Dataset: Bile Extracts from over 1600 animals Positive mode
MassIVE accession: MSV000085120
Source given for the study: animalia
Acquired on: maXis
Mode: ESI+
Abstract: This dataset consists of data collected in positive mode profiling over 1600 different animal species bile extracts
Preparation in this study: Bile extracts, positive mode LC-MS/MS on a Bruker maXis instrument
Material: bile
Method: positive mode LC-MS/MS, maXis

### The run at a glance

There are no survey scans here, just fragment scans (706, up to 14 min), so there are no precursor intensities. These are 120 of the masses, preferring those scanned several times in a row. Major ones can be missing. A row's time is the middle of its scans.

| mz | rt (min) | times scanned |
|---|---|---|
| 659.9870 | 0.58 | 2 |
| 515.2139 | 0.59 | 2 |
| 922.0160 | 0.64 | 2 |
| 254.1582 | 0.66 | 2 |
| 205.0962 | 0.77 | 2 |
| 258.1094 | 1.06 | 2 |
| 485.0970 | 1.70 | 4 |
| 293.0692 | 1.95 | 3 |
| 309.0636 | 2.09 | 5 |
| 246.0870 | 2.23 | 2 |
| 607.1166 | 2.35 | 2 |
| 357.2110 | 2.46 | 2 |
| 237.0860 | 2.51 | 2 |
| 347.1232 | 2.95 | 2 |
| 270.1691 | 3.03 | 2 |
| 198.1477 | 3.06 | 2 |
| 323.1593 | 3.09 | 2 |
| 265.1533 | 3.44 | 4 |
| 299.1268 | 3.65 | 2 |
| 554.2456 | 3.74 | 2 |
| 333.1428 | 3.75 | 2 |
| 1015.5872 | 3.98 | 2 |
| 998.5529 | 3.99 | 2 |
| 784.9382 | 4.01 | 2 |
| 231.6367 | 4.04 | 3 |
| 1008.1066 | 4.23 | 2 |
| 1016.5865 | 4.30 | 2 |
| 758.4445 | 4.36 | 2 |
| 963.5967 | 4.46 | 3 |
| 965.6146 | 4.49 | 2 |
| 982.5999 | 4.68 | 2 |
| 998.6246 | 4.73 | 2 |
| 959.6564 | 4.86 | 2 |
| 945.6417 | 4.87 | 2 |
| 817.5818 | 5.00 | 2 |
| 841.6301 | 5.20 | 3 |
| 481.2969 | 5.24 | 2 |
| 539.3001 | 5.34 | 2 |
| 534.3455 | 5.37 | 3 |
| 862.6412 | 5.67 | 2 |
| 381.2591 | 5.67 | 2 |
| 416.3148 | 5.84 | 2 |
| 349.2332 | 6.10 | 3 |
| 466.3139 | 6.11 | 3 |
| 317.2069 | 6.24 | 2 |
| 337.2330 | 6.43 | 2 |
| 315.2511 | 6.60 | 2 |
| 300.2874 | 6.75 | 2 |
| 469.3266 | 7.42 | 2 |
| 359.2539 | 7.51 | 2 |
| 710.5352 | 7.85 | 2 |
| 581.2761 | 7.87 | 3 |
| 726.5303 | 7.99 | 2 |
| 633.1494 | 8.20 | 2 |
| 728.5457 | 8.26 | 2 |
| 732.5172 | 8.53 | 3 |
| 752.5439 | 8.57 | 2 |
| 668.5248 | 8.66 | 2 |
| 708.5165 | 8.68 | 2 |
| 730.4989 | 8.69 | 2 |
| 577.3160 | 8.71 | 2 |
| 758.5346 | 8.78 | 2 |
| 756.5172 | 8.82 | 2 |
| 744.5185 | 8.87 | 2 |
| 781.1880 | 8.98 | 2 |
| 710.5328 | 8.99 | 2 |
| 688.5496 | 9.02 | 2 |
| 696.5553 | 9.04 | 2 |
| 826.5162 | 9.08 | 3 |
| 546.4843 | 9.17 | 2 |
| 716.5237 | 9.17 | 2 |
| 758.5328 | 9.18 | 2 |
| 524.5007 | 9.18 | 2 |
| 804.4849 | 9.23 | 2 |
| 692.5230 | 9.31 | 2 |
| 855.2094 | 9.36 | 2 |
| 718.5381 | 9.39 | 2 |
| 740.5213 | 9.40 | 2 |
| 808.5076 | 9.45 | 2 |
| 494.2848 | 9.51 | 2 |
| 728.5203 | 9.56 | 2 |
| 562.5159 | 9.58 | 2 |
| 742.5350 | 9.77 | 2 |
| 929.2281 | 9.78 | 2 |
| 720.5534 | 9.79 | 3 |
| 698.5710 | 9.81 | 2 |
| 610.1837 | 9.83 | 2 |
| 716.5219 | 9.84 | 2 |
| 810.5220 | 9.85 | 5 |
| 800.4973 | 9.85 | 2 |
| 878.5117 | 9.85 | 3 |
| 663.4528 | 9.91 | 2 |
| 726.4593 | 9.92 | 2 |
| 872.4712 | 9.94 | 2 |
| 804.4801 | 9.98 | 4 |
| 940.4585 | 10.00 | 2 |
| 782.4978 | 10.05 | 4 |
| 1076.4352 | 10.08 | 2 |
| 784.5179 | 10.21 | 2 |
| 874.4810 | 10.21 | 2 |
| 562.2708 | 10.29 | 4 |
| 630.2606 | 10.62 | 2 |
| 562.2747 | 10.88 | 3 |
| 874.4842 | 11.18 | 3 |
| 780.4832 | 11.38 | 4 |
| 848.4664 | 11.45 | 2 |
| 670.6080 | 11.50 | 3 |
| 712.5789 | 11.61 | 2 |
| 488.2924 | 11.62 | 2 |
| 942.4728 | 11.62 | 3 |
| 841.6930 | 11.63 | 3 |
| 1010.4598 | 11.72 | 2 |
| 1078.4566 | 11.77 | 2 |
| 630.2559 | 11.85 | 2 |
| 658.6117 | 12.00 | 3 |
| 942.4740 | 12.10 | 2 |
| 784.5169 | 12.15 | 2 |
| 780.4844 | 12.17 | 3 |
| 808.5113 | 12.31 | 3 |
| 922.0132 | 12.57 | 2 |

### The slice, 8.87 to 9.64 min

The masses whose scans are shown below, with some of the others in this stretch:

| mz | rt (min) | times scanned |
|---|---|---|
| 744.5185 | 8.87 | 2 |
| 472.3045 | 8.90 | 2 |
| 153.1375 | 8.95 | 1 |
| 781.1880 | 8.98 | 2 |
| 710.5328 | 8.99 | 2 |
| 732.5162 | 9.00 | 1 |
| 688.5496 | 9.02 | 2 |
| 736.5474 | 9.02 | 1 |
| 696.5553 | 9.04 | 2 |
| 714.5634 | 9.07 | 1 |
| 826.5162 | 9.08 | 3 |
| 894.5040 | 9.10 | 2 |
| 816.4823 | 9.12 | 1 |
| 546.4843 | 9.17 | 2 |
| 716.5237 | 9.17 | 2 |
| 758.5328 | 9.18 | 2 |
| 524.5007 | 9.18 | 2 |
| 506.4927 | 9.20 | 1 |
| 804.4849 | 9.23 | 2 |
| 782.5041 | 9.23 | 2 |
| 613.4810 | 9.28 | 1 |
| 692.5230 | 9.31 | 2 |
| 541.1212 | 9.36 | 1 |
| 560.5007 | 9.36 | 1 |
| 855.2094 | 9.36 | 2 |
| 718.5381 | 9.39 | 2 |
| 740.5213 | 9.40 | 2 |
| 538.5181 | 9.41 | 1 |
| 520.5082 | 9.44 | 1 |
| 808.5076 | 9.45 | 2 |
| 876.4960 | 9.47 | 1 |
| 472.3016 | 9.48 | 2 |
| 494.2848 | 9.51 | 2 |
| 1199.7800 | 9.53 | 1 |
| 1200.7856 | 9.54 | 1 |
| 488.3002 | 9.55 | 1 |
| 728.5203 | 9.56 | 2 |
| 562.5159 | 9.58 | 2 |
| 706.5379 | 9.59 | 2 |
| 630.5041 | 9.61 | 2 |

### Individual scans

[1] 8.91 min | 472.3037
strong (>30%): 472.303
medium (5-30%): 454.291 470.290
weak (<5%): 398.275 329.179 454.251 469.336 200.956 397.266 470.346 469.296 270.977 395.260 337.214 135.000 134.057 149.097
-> The ion is C26H43NNaO5+. A better scan would help confirm this.

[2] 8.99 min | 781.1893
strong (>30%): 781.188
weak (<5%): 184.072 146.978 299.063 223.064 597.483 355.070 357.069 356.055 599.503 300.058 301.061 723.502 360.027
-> Reads as siloxane background ion. A better scan would help confirm this. Estimated probability 0.93.

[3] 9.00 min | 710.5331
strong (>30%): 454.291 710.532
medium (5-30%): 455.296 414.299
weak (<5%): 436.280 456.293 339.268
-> Likely formula C42H73NO6 ([M+Na]+, ion C42H73NNaO6+). Estimated probability 0.89. Class: Steroids and steroid derivatives. A better scan would help confirm this.
Ranked candidates for C42H73NO6 [M+Na]+: CCCCCCCCCCCCCCCC(=O)OC1CCC2(C)C(CCC3C2CC(O)C2(C)C(C(C)CCC(=O)NCC(=O)O)CCC32)C1 (0.29) | CCCCCCCCCCCCCCCC(=O)OC1CCC2(C)C(C1)CC(O)C1C2CCC2(C)C(C(C)CCC(=O)NCC(=O)O)CCC12 (in silico) (0.08) | CCCCCCCCCCCCCCCC(=O)OC1CC2CC(O)CCC2(C)C2CCC3(C)C(C(C)CCC(=O)NCC(=O)O)CCC3C12 (in silico) (0.03) | not listed (0.60)
Peak formulas, by exact mass: 339.268 C24H35O+ | 436.280 C26H39NNaO3+ | 454.291 C26H41NNaO4+ | 710.532 precursor

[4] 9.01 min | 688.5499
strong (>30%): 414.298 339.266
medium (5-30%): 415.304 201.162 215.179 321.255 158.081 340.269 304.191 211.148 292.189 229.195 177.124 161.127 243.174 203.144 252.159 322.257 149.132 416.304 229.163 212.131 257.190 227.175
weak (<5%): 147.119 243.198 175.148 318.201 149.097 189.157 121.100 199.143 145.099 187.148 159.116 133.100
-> Elutes with scan 3, and together they fit one molecule, C42H73NO6, as [M+Na]+ there and [M+H]+ here. [M+H]+ of C42H73NO6; a weak lead is CCCCCCCCCCCCCCCC(=O)OC1CCC2(C)C(CCC3C2CC(O)C2(C)C(C(C)CCC(=O)NCC(=O)O)CCC32)C1 or something close to it. Estimated probability 0.52. Class: Steroids and steroid derivatives.
Ranked candidates for C42H73NO6 [M+H]+: CCCCCCCCCCCCCCCC(=O)OC1CCC2(C)C(CCC3C2CC(O)C2(C)C(C(C)CCC(=O)NCC(=O)O)CCC32)C1 (0.38) | CCCCCCCCCCCCCCCC(=O)OC1CC2C(CCC3CC(O)CCC32C)C2CCC(C(C)CCC(=O)NCC(=O)O)C12C (in silico) (0.07) | CCCCCCCCCCCCCCCC(=O)OC1CC2CC(O)CCC2(C)C2CCC3(C)C(C(C)CCC(=O)NCC(=O)O)CCC3C12 (in silico) (0.03) | not listed (0.52)
Peak formulas, by exact mass: 121.100 C9H13+ | 133.100 C10H13+ | 145.099 C11H13+ | 149.132 C11H17+ | 158.081 C7H12NO3+ | 159.116 C12H15+ | 175.148 C13H19+ | 187.148 C14H19+ | 201.162 C15H21+ | 203.144 C14H19O+ | 211.148 C16H19+ | 215.179 C16H23+ | 229.195 C17H25+ | 243.174 C17H23O+ | 252.159 C14H22NO3+ | 257.190 C18H25O+ | 292.189 C17H26NO3+ | 304.191 C18H26NO3+ | 321.255 C24H33+ | 339.266 C24H35O+ | 414.298 C26H40NO3+ | 415.304 C23H43O6+

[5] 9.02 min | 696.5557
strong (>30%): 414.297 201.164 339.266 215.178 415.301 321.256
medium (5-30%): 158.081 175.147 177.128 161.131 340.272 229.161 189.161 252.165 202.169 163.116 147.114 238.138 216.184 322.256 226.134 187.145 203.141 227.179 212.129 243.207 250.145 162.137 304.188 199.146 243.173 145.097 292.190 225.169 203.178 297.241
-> Best ion formula, uncertain: C44H74NO5+. Estimated probability 0.81.
Peak formulas, by exact mass: 158.081 C7H12NO3+ | 161.131 C12H17+ | 175.147 C13H19+ | 177.128 C12H17O+ | 199.146 C15H19+ | 201.164 C15H21+ | 203.141 C14H19O+ | 203.178 C15H23+ | 212.129 C11H18NO3+ | 215.178 C16H23+ | 227.179 C17H23+ | 243.173 C17H23O+ | 292.190 C17H26NO3+ | 297.241 C18H33O3+ | 304.188 C18H26NO3+ | 321.256 C24H33+ | 322.256 C16H36NO5+ | 339.266 C24H35O+ | 414.297 C26H40NO3+

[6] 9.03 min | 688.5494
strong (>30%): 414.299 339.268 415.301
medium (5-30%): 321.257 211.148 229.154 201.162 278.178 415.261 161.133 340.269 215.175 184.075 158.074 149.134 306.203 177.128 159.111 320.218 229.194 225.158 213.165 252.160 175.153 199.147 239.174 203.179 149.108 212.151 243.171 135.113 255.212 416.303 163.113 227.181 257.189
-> Appears at about the same time as scan 3, and the two masses fit one molecule, C42H73NO6, as [M+Na]+ there and [M+H]+ here. [M+H]+ of C42H73NO6; a weak lead is CCCCCCCCCCCCCCCC(=O)OC1CCC2(C)C(CCC3C2CC(O)C2(C)C(C(C)CCC(=O)NCC(=O)O)CCC32)C1 or something close to it. Estimated probability 0.57. Class: Steroids and steroid derivatives.
Peak formulas, by exact mass: 161.133 C12H17+ | 177.128 C12H17O+ | 184.075 C12H10NO+ | 199.147 C15H19+ | 201.162 C15H21+ | 203.179 C15H23+ | 211.148 C16H19+ | 213.165 C16H21+ | 229.194 C17H25+ | 243.171 C17H23O+ | 252.160 C14H22NO3+ | 257.189 C18H25O+ | 306.203 C18H28NO3+ | 320.218 C19H30NO3+ | 321.257 C24H33+ | 339.268 C24H35O+ | 414.299 C26H40NO3+

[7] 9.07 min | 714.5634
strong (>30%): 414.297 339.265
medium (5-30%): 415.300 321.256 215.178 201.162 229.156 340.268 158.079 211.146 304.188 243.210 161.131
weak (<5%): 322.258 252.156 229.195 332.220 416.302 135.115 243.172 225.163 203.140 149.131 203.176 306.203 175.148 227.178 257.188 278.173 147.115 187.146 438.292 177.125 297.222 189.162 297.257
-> Likely formula C44H75NO6 ([M+H]+, ion C44H76NO6+). Estimated probability 0.93. Class: Steroids and steroid derivatives.
Ranked candidates for C44H75NO6 [M+H]+: CCCCCCCCC=CCCCCCCCC(=O)OC1CCC2(C)C(CCC3C2CC(O)C2(C)C(C(C)CCC(=O)NCC(=O)O)CCC32)C1 (in silico) (0.14) | not listed (0.86)
Peak formulas, by exact mass: 135.115 C10H15+ | 158.079 C7H12NO3+ | 161.131 C12H17+ | 201.162 C15H21+ | 211.146 C16H19+ | 215.178 C16H23+ | 229.156 C16H21O+ | 229.195 C17H25+ | 243.172 C17H23O+ | 243.210 C18H27+ | 252.156 C14H22NO3+ | 304.188 C18H26NO3+ | 321.256 C24H33+ | 332.220 C20H30NO3+ | 339.265 C24H35O+ | 414.297 C26H40NO3+

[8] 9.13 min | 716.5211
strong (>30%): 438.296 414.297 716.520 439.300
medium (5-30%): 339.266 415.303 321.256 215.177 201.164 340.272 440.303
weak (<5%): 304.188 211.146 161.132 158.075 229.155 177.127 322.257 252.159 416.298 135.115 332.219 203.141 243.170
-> Candidate ion formulas, none certain: C39H75NO8P+, score 0.52; C46H70NO5+, score 0.13. The first would be C39H74NO8P as [M+H]+. Assuming C39H75NO8P+: fragment formulas: 438.296 C21H45NO6P+, 414.297 C19H45NO6P+, 304.188 C18H26NO3+, 215.177 C16H23+, 201.164 C15H21+, 161.132 C12H17+.

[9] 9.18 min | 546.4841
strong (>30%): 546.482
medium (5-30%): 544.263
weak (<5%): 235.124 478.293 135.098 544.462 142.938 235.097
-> Best ion formula, uncertain: C35H64NO3+. A better scan would help confirm this.

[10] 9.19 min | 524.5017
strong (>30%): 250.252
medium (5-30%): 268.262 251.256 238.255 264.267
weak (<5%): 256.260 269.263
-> Likely formula C33H65NO3 ([M+H]+, ion C33H66NO3+). Estimated probability 0.99. Class: Sphingolipids.
Peak formulas, by exact mass: 250.252 C17H32N+ | 264.267 C18H34N+ | 268.262 C17H34NO+

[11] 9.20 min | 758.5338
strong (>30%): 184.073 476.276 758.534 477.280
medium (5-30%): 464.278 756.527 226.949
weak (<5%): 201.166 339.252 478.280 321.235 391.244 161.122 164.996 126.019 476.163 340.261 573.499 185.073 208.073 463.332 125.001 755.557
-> Best ion formula, uncertain: C41H77NO9P+. Estimated probability 0.65.
Peak formulas, by exact mass: 339.252 C20H35O4+ | 391.244 C23H35O5+ | 464.278 C22H43NO7P+ | 476.276 C23H43NO7P+ | 758.534 precursor

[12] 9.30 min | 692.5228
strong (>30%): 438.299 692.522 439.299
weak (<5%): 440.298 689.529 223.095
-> Candidate ion formulas, none certain: C37H75NO8P+, score 0.38.

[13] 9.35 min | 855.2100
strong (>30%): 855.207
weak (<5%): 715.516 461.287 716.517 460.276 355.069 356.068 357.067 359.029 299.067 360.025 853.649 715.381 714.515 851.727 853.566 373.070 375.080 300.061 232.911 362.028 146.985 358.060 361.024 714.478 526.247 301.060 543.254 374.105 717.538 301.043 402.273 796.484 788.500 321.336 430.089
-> Best ion formula, uncertain: C42H40NaO18+. A better scan would help confirm this.

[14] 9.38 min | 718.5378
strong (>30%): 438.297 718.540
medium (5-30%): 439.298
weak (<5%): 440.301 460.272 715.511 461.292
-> Best ion formula, uncertain: C39H77NO8P+. A better scan would help confirm this. Estimated probability 0.68.
Peak formulas, by exact mass: 438.297 C21H45NO6P+ | 718.540 precursor

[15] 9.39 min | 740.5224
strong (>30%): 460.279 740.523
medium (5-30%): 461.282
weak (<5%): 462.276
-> Likely formula C41H74NO8P ([M+H]+, ion C41H75NO8P+). Estimated probability 0.90. Class: Glycerophospholipids. A better scan would help confirm this.
Peak formulas, by exact mass: 460.279 C23H43NO6P+ | 740.523 precursor

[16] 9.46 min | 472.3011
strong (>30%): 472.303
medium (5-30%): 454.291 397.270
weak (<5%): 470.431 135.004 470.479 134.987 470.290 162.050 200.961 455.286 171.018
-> [M+Na]+ of C26H43NO5; a weak lead is glycodeoxycholic acid, CC(CCC(=O)NCC(=O)O)C1CCC2C3CCC4CC(O)CCC4(C)C3CC(O)C12C or something close to it.

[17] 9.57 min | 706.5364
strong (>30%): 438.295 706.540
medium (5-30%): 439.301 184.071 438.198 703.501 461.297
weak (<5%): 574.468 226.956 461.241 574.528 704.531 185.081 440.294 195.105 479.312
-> A weak lead: PC 30:0, C38H76NO8P, [M+H]+. Estimated probability 0.61.
Peak formulas, by exact mass: 184.071 C5H15NO4P+ | 438.295 C21H45NO6P+ | 461.297 C24H46O6P+ | 706.540 precursor

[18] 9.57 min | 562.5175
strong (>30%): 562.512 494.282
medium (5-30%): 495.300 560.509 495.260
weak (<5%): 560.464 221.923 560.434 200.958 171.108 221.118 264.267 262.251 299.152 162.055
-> The ion is C36H68NO3+. A better scan would help confirm this.

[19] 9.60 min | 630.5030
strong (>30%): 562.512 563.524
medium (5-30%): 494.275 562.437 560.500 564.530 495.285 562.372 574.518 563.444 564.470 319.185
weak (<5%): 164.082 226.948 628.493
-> Reads as inorganic or metal-containing ion. Estimated probability 0.80.

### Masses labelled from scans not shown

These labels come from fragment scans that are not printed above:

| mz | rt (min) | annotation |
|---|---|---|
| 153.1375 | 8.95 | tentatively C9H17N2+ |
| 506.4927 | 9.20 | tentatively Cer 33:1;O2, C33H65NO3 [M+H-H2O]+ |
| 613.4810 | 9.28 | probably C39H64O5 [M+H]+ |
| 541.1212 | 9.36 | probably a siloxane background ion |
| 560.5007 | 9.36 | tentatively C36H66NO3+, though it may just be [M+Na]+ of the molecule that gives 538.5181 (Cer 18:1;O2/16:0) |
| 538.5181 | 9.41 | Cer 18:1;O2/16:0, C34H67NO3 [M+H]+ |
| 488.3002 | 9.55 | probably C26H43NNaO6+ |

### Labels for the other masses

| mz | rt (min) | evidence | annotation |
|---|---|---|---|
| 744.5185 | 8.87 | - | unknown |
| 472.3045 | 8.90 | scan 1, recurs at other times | probably C26H43NNaO5+ (perhaps background, or a peak's tail) |
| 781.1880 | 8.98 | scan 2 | probably a siloxane background ion |
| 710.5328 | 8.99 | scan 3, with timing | probably [M+Na]+ of the molecule that gives 688.5496 (C42H73NO6) |
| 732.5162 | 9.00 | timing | probably [M+2Na-H]+ of the molecule that gives 688.5496 (C42H73NO6) |
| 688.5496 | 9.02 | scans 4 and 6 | tentatively CCCCCCCCCCCCCCCC(=O)OC1CCC2(C)C(CCC3C2CC(O)C2(C)C(C(C)CCC(=O)NCC(=O)O)CCC32)C1 or an isomer, C42H73NO6 [M+H]+ |
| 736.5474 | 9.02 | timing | probably [M+Na]+ of the molecule that gives 714.5634 (C44H75NO6) |
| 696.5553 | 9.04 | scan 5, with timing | probably [M+H-H2O]+ of the molecule that gives 714.5634 (C44H75NO6) |
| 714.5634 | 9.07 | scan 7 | probably C44H75NO6 [M+H]+ |
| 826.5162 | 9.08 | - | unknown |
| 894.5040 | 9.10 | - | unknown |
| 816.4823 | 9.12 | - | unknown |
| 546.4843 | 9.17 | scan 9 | tentatively C35H64NO3+ |
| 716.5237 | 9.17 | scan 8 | unknown |
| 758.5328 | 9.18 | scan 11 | tentatively C41H77NO9P+ |
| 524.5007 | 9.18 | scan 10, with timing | probably [M+H]+ of the molecule that gives 506.4927 (tentatively Cer 33:1;O2) |
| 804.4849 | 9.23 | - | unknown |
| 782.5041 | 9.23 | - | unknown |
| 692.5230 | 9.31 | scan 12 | unknown |
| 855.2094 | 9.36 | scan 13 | tentatively C42H40NaO18+ |
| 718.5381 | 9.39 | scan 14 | tentatively C39H77NO8P+ |
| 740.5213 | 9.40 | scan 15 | probably C41H74NO8P [M+H]+ |
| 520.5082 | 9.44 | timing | probably [M+H-H2O]+ of the molecule that gives 538.5181 (Cer 18:1;O2/16:0) |
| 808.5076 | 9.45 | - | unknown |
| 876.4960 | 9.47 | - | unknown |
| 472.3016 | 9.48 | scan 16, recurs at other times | tentatively glycodeoxycholic acid or an isomer, C26H43NO5 [M+Na]+ (perhaps background, or a peak's tail) |
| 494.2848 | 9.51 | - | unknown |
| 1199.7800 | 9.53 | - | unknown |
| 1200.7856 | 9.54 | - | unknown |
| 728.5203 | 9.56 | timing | probably [M+Na]+ of the molecule that gives 706.5379 (tentatively PC 30:0) |
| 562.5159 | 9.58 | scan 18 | probably C36H68NO3+ |
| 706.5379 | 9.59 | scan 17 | tentatively PC 30:0, C38H76NO8P [M+H]+ |
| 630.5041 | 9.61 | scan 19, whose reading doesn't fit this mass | unknown |

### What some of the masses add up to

- At 9.02 min, 3 masses probably come from one molecule, tentatively CCCCCCCCCCCCCCCC(=O)OC1CCC2(C)C(CCC3C2CC(O)C2(C)C(C(C)CCC(=O)NCC(=O)O)CCC32)C1 or an isomer (C42H73NO6): 688.5496 [M+H]+, 710.5328 [M+Na]+ and 732.5162 [M+2Na-H]+.
- At 9.07 min, 3 masses probably come from one molecule, C44H75NO6: 714.5634 [M+H]+, 736.5474 [M+Na]+ and 696.5553 [M+H-H2O]+.
- At 9.20 min, 2 masses probably come from one molecule, tentatively Cer 33:1;O2 (C33H65NO3): 506.4927 [M+H-H2O]+ and 524.5007 [M+H]+.
- At 9.41 min, 2 masses probably come from one molecule, Cer 18:1;O2/16:0 (C34H67NO3): 538.5181 [M+H]+ and 520.5082 [M+H-H2O]+.
- At 9.59 min, 2 masses probably come from one molecule, tentatively PC 30:0 (C38H76NO8P): 706.5379 [M+H]+ and 728.5203 [M+Na]+.